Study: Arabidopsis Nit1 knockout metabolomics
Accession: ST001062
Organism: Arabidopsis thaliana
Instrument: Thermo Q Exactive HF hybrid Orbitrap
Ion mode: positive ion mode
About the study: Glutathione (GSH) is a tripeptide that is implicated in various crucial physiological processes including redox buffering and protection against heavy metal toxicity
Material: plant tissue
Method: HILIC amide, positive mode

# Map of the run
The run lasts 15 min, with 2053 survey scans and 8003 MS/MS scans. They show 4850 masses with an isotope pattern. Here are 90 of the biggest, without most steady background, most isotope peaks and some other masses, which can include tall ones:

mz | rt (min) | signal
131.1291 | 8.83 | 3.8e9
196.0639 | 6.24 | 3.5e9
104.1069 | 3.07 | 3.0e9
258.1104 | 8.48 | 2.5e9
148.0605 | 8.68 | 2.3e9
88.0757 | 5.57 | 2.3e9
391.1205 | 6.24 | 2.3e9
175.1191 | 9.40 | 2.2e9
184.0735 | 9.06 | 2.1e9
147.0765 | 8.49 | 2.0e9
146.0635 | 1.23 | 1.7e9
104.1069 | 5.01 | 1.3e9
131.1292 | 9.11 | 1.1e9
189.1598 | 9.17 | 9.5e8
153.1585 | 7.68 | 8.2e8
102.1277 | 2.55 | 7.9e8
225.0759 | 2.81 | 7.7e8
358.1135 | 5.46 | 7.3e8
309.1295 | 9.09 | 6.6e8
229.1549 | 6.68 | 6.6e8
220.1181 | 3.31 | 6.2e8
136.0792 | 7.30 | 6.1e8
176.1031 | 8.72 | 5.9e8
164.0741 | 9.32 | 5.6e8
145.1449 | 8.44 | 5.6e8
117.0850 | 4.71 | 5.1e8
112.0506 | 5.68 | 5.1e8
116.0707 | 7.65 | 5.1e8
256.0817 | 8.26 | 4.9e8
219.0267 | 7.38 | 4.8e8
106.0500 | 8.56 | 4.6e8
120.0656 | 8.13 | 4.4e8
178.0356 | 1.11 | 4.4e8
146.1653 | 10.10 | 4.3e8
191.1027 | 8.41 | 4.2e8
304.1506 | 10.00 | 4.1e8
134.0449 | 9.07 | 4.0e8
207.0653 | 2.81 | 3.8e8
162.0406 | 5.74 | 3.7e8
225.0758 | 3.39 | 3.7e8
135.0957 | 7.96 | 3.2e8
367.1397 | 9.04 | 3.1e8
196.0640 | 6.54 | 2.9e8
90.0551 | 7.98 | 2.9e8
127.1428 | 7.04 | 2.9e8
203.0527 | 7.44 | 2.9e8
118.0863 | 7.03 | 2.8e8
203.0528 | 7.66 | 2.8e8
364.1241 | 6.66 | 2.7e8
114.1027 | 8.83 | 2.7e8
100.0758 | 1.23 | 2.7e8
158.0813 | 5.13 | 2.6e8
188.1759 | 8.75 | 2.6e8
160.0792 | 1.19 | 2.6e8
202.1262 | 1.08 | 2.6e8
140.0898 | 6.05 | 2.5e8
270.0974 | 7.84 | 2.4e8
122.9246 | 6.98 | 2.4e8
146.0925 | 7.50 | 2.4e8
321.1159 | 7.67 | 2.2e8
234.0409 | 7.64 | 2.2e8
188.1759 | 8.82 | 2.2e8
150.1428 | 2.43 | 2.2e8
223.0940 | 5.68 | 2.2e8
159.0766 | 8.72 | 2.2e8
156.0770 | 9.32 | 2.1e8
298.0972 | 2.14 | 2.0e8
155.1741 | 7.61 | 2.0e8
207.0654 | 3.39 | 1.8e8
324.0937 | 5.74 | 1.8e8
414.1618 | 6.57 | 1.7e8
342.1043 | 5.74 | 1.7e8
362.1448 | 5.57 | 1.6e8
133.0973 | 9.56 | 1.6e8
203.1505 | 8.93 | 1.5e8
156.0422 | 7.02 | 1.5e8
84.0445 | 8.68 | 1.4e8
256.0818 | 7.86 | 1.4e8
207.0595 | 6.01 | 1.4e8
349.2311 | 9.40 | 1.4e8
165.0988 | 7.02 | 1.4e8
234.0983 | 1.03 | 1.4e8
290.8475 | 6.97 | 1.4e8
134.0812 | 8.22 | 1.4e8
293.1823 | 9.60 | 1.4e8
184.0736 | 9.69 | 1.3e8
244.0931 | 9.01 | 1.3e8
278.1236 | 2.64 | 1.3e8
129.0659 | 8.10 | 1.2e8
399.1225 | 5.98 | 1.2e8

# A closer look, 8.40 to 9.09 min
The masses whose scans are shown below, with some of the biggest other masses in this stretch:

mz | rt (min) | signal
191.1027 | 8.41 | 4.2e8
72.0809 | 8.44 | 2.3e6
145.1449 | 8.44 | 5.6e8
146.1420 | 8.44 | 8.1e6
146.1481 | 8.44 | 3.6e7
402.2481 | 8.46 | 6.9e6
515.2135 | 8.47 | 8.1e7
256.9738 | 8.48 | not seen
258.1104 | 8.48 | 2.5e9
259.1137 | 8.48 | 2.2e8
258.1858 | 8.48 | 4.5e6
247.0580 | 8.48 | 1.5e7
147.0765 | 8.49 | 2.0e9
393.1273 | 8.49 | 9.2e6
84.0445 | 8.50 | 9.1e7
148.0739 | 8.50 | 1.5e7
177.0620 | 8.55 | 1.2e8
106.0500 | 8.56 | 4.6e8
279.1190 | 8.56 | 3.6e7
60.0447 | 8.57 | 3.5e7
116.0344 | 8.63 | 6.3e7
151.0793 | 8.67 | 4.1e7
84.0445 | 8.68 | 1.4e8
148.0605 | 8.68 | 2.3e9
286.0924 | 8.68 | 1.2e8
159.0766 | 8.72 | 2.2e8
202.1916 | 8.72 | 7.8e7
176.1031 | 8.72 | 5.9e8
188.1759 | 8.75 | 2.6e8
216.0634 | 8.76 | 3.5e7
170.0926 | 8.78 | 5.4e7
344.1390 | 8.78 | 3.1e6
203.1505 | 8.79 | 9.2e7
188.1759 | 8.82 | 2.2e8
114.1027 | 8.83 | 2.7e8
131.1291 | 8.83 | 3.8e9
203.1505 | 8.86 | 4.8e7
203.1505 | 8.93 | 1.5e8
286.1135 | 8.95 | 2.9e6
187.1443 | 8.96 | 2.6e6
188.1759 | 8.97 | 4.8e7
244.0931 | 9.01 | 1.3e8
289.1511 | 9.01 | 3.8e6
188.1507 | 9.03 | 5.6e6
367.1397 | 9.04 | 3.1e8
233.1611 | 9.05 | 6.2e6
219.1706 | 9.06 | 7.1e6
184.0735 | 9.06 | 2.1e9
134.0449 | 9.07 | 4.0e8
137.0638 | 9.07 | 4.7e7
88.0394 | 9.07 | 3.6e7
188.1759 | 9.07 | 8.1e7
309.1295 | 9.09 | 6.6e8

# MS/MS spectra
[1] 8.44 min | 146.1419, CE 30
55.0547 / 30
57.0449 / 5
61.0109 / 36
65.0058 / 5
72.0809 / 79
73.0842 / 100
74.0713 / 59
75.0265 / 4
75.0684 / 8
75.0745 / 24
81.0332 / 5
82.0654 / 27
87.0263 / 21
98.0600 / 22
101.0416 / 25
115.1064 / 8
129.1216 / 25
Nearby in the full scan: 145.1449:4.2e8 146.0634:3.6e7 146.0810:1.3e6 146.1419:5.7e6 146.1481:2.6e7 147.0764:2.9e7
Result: Low-mass fragments fit 74.0713 C2H8N3+, 72.0809 C4H10N+, 57.0449 C2H5N2+. The spectrum may be mixed.

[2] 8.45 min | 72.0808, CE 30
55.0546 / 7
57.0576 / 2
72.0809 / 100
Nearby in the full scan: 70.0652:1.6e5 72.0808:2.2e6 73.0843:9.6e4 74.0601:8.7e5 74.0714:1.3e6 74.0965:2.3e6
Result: C4H10N+; most likely C4H9N as [M+H]+. No structure assigned. Confidence 0.92.
Possible structures (probability):
- Pyrrolidine, C1CCNC1 as [M+H]+: 0.25
- 1-amino-2-methylpropan-2-ol, CC(C)(O)CN as [M+H-H2O]+: 0.05
- other: 0.70
Peak assignments:
- m/z 72.0809 C4H10N+ (precursor)
- m/z 55.0546 C4H7+ (NH3 lost)

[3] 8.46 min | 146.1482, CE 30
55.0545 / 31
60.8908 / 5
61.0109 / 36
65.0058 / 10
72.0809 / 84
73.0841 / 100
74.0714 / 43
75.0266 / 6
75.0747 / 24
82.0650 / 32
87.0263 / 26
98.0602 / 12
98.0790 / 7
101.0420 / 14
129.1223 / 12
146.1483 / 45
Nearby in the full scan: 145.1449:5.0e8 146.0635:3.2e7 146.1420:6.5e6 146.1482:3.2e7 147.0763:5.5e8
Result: Ion formula C6H17N4+; adduct and structure open. The selected precursor is its M+1 isotope peak. The spectrum may be mixed.

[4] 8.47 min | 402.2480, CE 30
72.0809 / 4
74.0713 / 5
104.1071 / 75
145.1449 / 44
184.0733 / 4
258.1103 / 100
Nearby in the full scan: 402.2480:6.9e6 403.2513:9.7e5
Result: Low-mass fragments fit 145.1449 C6H17N4+, 104.1071 C5H14NO+, 74.0713 C2H8N3+. Commonly read as 104.1071 (choline), though other structures fit. Formula candidates: C19H33N5NaO3+ 0.14.

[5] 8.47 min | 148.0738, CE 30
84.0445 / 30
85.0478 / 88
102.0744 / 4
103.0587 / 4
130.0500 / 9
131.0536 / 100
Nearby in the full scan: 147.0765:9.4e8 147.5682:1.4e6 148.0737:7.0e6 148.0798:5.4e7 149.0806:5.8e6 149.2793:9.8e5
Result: Low-mass fragments fit 84.0445 C4H6NO+. Commonly read as 84.0445 (glutamate or glutamine fragment), though other structures fit. The spectrum may be mixed.

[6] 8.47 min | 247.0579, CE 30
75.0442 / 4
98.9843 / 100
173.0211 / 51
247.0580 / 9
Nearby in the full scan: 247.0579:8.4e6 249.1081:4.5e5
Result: Likely glycero-3-phospho-(1'-glycerol), O=P(O)(OCC(O)CO)OCC(O)CO (C6H15O8P, [M+H]+). Confidence 0.72.
Possible structures for C6H15O8P [M+H]+ (probability):
- glycero-3-phospho-(1'-glycerol), O=P(O)(OCC(O)CO)OCC(O)CO: 0.72
- O=P(O)(OCC(O)CO)OC(CO)CO: 0.04
- other: 0.24
Peak assignments:
- m/z 247.0580 C6H16O8P+ (precursor)
- m/z 173.0211 C3H10O6P+ (C3H6O2 lost)
- m/z 98.9843 H4O4P+

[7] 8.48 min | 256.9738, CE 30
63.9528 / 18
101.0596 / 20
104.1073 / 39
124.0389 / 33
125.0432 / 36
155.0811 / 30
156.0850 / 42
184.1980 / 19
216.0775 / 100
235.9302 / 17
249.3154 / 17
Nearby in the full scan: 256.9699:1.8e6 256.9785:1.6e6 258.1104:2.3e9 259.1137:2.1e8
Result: No annotation.

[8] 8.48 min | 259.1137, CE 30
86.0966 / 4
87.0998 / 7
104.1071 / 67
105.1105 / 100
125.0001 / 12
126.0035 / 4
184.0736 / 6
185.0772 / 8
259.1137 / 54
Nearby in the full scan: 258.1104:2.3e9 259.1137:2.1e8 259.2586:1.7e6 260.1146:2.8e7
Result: Ion formula C8H21NO6P+; adduct and structure open. The selected precursor is its M+1 isotope peak.

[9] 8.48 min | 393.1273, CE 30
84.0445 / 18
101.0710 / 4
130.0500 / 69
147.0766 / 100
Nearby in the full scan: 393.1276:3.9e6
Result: Formula candidates: C22H21N2O3S+ 0.87. If right, neutral C22H20N2O3S, [M+H]+. Under C22H21N2O3S+: fragments: 147.0766 C5H11N2O3+, 130.0500 C5H8NO3+, 101.0710 C4H9N2O+, 84.0445 C4H6NO+.

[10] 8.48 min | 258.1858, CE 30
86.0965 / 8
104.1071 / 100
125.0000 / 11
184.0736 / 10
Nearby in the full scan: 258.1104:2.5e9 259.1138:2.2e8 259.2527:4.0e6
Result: Formula candidates: C17H24NO+ 0.82. Under C17H24NO+: peaks explained: 104.1071 C5H14NO+, 86.0965 C5H12N+. The spectrum may be mixed.

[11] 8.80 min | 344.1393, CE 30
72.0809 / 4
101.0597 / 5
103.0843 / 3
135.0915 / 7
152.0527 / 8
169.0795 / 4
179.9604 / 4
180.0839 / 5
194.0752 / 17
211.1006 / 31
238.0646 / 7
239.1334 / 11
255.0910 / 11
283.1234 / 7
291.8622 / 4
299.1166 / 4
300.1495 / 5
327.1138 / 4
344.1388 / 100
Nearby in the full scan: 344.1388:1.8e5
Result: Mass differences fit NH3 to 327.1138, CO2 to 300.1495, CH3NO to 299.1166. Formula candidates: C13H22N5O4S+ 0.87. If right, neutral C13H21N5O4S, [M+H]+. Under C13H22N5O4S+: assigned product ions: 300.1495 C12H22N5O2S+, 299.1166 C12H19N4O3S+, 283.1234 C12H19N4O2S+, 255.0910 C10H15N4O2S+, 239.1334 C11H19N4S+, 238.0646 C10H12N3O2S+, 194.0752 C9H12N3S+, 180.0839 C10H14NS+, 169.0795 C8H13N2S+, 152.0527 C8H10NS+, 135.0915 C8H11N2+, 101.0597 C5H9O2+, 72.0809 C4H10N+.

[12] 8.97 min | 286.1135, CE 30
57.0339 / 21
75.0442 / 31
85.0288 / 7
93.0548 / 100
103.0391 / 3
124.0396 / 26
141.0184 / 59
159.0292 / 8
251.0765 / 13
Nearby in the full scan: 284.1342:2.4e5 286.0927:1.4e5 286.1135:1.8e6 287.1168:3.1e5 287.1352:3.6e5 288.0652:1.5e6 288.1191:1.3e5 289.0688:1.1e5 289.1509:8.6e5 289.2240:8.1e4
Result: Ion formula C9H20NO9+; adduct and structure open. Confidence 0.99.
Peak assignments:
- m/z 251.0765 C9H15O8+ (H2O + NH3 lost)
- m/z 159.0292 C6H7O5+
- m/z 141.0184 C6H5O4+
- m/z 93.0548 C3H9O3+
- m/z 85.0288 C4H5O2+
- m/z 75.0442 C3H7O2+
- m/z 57.0339 C3H5O+

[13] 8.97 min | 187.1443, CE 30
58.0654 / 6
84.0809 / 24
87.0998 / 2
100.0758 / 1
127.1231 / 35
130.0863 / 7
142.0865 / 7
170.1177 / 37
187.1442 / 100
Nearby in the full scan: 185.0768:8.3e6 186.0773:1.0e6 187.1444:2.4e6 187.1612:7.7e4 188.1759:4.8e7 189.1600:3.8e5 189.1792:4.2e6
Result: C9H19N2O2+; most likely C9H18N2O2 as [M+H]+. No structure assigned. Confidence 0.96.
Possible structures for C9H18N2O2 [M+H]+ (probability):
- 2-[1-(3-aminopropyl)pyrrolidin-2-yl]acetic acid, NCCCN1CCCC1CC(=O)O: 0.44
- other: 0.56
Peak assignments:
- m/z 187.1442 C9H19N2O2+ (precursor)
- m/z 170.1177 C9H16NO2+ (NH3 lost)
- m/z 142.0865 C7H12NO2+ (C2H7N lost)
- m/z 130.0863 C6H12NO2+ (C3H7N lost)
- m/z 127.1231 C7H15N2+ (C2H4O2 lost)
- m/z 84.0809 C5H10N+
- m/z 58.0654 C3H8N+

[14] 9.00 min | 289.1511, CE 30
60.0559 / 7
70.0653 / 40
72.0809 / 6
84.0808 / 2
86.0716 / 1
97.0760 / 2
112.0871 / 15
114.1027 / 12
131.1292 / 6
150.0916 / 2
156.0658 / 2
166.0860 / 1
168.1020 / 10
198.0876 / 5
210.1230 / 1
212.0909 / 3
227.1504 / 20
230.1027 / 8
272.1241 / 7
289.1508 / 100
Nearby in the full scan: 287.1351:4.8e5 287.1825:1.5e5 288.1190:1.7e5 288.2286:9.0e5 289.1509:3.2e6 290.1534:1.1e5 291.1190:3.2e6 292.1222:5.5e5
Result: C11H21N4O5+; most likely C11H20N4O5 as [M+H]+. No structure assigned. Confidence 0.87.
Peak assignments:
- m/z 289.1508 C11H21N4O5+ (precursor)
- m/z 272.1241 C11H18N3O5+ (NH3 lost)
- m/z 230.1027 C10H16NO5+ (CH5N3 lost)
- m/z 227.1504 C10H19N4O2+ (CH2O3 lost)
- m/z 198.0876 C8H12N3O3+ (C3H9NO2 lost)
- m/z 168.1020 C9H14NO2+
- m/z 156.0658 C7H10NO3+
- m/z 150.0916 C9H12NO+
- m/z 131.1292 C5H15N4+
- m/z 114.1027 C5H12N3+
- m/z 112.0871 C5H10N3+
- m/z 97.0760 C5H9N2+
- m/z 84.0808 C5H10N+
- m/z 72.0809 C4H10N+
- m/z 70.0653 C4H8N+

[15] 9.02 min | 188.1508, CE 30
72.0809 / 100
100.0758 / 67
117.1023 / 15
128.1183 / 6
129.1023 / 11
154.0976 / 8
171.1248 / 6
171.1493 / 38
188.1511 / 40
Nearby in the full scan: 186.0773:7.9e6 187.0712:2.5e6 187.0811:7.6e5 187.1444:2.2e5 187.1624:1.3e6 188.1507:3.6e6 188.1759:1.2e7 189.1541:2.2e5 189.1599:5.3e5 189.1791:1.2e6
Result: C7H18N5O+; most likely C7H17N5O as [M+H]+. No structure assigned. Confidence 0.98. Likely class: Carboxylic acids and derivatives.
Possible structures for C7H17N5O [M+H]+ (probability):
- N=C(N)NCCCCNC(=O)CN (in silico): 0.05
- N=C(N)NCC(=O)NCCCCN (in silico): 0.05
- other: 0.90
Peak assignments:
- m/z 188.1511 C7H18N5O+ (precursor)
- m/z 171.1248 C7H15N4O+ (NH3 lost)
- m/z 129.1023 C6H13N2O+ (CH5N3 lost)
- m/z 128.1183 C6H14N3+ (CH4N2O lost)
- m/z 117.1023 C5H13N2O+ (C2H5N3 lost)
- m/z 100.0758 C5H10NO+ (C2H8N4 lost)
- m/z 72.0809 C4H10N+

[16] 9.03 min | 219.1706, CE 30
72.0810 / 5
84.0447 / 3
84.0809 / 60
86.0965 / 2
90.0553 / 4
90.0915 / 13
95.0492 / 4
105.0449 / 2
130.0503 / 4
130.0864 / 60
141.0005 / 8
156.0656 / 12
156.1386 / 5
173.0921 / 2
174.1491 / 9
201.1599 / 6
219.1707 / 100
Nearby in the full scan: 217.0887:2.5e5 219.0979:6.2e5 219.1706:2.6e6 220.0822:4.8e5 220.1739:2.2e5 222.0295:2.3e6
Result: C10H23N2O3+; most likely C10H22N2O3 as [M+H]+. No structure assigned. Confidence 0.99. Likely class: Carboxylic acids and derivatives.
Possible structures for C10H22N2O3 [M+H]+ (probability):
- CCC(O)CNCCCCC(N)C(=O)O (in silico): 0.05
- CC(O)C(C)NCCCCC(N)C(=O)O (in silico): 0.04
- NC(CCCCNCCCCO)C(=O)O (in silico): 0.03
- other: 0.88
Peak assignments:
- m/z 219.1707 C10H23N2O3+ (precursor)
- m/z 201.1599 C10H21N2O2+ (H2O lost)
- m/z 174.1491 C9H20NO2+ (CH3NO lost)
- m/z 156.1386 C9H18NO+ (CH5NO2 lost)
- m/z 130.0864 C6H12NO2+ (C4H11NO lost)
- m/z 95.0492 C6H7O+
- m/z 90.0915 C4H12NO+
- m/z 90.0553 C3H8NO2+
- m/z 84.0809 C5H10N+
- m/z 84.0447 C4H6NO+
- m/z 72.0810 C4H10N+

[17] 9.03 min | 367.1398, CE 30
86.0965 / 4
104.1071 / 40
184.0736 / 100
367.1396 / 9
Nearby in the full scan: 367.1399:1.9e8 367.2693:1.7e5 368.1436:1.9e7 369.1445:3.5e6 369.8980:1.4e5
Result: Ion formula C10H29N2O8P2+; adduct and structure open. This ion alone may not settle the call. Confidence 0.98.
Peak assignments:
- m/z 367.1396 C10H29N2O8P2+ (precursor)
- m/z 184.0736 C5H15NO4P+
- m/z 104.1071 C5H14NO+
- m/z 86.0965 C5H12N+

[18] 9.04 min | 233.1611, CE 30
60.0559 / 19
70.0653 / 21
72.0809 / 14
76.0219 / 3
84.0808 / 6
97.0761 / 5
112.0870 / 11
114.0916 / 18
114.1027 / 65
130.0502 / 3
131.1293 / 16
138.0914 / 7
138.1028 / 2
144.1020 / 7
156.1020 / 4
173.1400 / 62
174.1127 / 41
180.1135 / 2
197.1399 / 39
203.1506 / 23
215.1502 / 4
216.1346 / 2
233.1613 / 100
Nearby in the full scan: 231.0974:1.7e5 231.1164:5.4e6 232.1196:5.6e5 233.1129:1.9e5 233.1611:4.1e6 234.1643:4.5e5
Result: C9H21N4O3+; most likely C9H20N4O3 as [M+H]+. No structure assigned. Confidence 0.93.
Possible structures for C9H20N4O3 [M+H]+ (probability):
- N=C(N)NCCCCNC(=O)CC(O)CO (in silico): 0.21
- other: 0.79
Peak assignments:
- m/z 233.1613 C9H21N4O3+ (precursor)
- m/z 215.1502 C9H19N4O2+ (H2O lost)
- m/z 203.1506 C8H19N4O2+ (CH2O lost)
- m/z 197.1399 C9H17N4O+ (2 H2O lost)
- m/z 174.1127 C8H16NO3+ (CH5N3 lost)
- m/z 173.1400 C7H17N4O+ (C2H4O2 lost)
- m/z 156.1020 C8H14NO2+ (CH7N3O lost)
- m/z 144.1020 C7H14NO2+ (C2H7N3O lost)
- m/z 138.0914 C8H12NO+
- m/z 131.1293 C5H15N4+
- m/z 130.0502 C5H8NO3+
- m/z 114.1027 C5H12N3+
- m/z 114.0916 C6H12NO+
- m/z 112.0870 C5H10N3+
- m/z 97.0761 C5H9N2+
- m/z 84.0808 C5H10N+
- m/z 72.0809 C4H10N+
- m/z 70.0653 C4H8N+

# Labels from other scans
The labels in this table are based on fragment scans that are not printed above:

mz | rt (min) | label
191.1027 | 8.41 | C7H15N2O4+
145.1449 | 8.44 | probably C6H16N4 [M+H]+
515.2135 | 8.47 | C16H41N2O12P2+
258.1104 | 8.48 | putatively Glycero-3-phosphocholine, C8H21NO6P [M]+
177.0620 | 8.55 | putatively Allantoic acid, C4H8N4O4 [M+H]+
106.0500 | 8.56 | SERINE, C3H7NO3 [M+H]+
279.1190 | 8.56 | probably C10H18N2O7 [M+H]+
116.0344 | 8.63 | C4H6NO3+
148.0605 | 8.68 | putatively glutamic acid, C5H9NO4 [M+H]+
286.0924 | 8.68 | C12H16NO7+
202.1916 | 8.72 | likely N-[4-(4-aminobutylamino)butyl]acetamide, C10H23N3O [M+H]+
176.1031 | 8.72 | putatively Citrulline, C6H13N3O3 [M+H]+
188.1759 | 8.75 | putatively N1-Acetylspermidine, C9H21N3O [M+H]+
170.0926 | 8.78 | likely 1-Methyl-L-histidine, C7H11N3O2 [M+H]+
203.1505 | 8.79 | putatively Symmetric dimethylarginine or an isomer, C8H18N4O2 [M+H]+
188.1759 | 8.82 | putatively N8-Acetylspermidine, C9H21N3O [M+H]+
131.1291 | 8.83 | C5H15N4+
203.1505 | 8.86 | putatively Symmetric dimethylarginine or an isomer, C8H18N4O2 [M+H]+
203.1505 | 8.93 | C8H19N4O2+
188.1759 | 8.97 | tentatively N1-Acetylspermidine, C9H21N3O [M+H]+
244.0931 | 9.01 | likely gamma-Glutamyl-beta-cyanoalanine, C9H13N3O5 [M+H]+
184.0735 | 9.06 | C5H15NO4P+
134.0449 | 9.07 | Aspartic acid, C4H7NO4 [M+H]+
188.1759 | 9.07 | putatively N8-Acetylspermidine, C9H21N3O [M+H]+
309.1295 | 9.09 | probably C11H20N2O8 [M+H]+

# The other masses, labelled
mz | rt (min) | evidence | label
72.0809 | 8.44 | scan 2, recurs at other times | probably C4H9N [M+H]+ (perhaps background, or a peak's tail)
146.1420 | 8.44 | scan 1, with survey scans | probably an isotope peak of 145.1449
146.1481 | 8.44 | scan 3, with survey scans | probably an isotope peak of 145.1449
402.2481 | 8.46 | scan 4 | unlabelled
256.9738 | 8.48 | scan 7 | unlabelled
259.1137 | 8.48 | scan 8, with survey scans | probably an isotope peak of 258.1104
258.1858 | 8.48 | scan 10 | unlabelled
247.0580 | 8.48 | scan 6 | likely glycero-3-phospho-(1'-glycerol), C6H15O8P [M+H]+
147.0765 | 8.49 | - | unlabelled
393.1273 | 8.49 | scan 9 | unlabelled
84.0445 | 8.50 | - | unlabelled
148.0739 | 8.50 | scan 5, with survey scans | probably an isotope peak of 147.0765
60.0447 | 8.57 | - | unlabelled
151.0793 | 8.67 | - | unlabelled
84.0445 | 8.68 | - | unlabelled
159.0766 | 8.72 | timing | probably [M+H-NH3]+ of the molecule that gives 176.1031 (putatively Citrulline)
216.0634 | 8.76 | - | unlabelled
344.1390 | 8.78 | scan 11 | unlabelled
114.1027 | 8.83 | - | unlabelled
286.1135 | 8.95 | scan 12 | C9H20NO9+
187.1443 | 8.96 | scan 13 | probably C9H18N2O2 [M+H]+
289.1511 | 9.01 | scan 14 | probably C11H20N4O5 [M+H]+
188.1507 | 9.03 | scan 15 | probably C7H17N5O [M+H]+
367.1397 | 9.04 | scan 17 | probably C10H29N2O8P2+
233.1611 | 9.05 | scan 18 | probably C9H20N4O3 [M+H]+
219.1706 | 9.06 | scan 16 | probably C10H22N2O3 [M+H]+
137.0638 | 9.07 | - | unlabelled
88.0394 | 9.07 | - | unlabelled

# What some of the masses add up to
- At 8.72 min, 2 masses probably come from one molecule, putatively Citrulline (C6H13N3O3): 176.1031 [M+H]+ and 159.0766 [M+H-NH3]+.